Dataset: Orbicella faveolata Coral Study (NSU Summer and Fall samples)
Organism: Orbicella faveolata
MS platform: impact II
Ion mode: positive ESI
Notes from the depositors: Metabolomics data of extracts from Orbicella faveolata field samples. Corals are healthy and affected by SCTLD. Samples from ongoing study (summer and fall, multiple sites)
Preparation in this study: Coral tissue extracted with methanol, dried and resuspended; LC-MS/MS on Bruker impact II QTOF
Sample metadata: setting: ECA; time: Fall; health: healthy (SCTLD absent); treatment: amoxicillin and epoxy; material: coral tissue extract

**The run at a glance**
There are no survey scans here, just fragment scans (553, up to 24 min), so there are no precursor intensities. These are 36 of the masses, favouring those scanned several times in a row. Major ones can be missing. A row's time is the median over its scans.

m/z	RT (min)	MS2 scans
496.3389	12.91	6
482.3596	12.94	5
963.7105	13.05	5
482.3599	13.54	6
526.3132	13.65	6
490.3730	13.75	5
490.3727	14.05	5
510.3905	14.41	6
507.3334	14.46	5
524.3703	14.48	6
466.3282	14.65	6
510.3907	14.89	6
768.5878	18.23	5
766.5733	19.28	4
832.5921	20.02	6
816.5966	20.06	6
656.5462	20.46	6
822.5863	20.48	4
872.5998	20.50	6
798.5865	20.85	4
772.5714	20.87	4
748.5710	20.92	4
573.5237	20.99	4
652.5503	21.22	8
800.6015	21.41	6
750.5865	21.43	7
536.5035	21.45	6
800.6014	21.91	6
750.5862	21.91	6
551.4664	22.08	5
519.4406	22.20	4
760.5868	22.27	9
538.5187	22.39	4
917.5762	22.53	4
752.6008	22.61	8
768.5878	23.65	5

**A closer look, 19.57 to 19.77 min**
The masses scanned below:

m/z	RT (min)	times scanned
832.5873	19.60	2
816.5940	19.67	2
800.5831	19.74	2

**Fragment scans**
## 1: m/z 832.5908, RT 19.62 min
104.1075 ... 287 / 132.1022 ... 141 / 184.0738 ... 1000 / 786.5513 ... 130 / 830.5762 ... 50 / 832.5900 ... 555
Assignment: Neutral losses: C2H6O to 786.5513. Fragments with one fitting formula: 132.1022 C6H14NO2+, 104.1075 C5H14NO+. Possible markers: 104.1075 (choline).

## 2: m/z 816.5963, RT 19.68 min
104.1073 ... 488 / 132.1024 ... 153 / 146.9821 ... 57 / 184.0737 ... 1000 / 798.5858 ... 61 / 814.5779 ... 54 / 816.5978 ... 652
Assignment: Fragments with one fitting formula: 132.1024 C6H14NO2+, 104.1073 C5H14NO+. Possible markers: 104.1073 (choline).

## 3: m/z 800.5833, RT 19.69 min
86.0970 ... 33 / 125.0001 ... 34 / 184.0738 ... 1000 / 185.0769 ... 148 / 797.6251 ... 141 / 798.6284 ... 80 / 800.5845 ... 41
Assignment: Probably PC 36:3;O, C44H82NO9P, as [M+H]+. A better scan would help confirm this. Estimated probability 0.72.

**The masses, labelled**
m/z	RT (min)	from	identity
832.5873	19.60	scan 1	no label
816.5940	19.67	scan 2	no label
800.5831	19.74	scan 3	likely PC 36:3;O, C44H82NO9P [M+H]+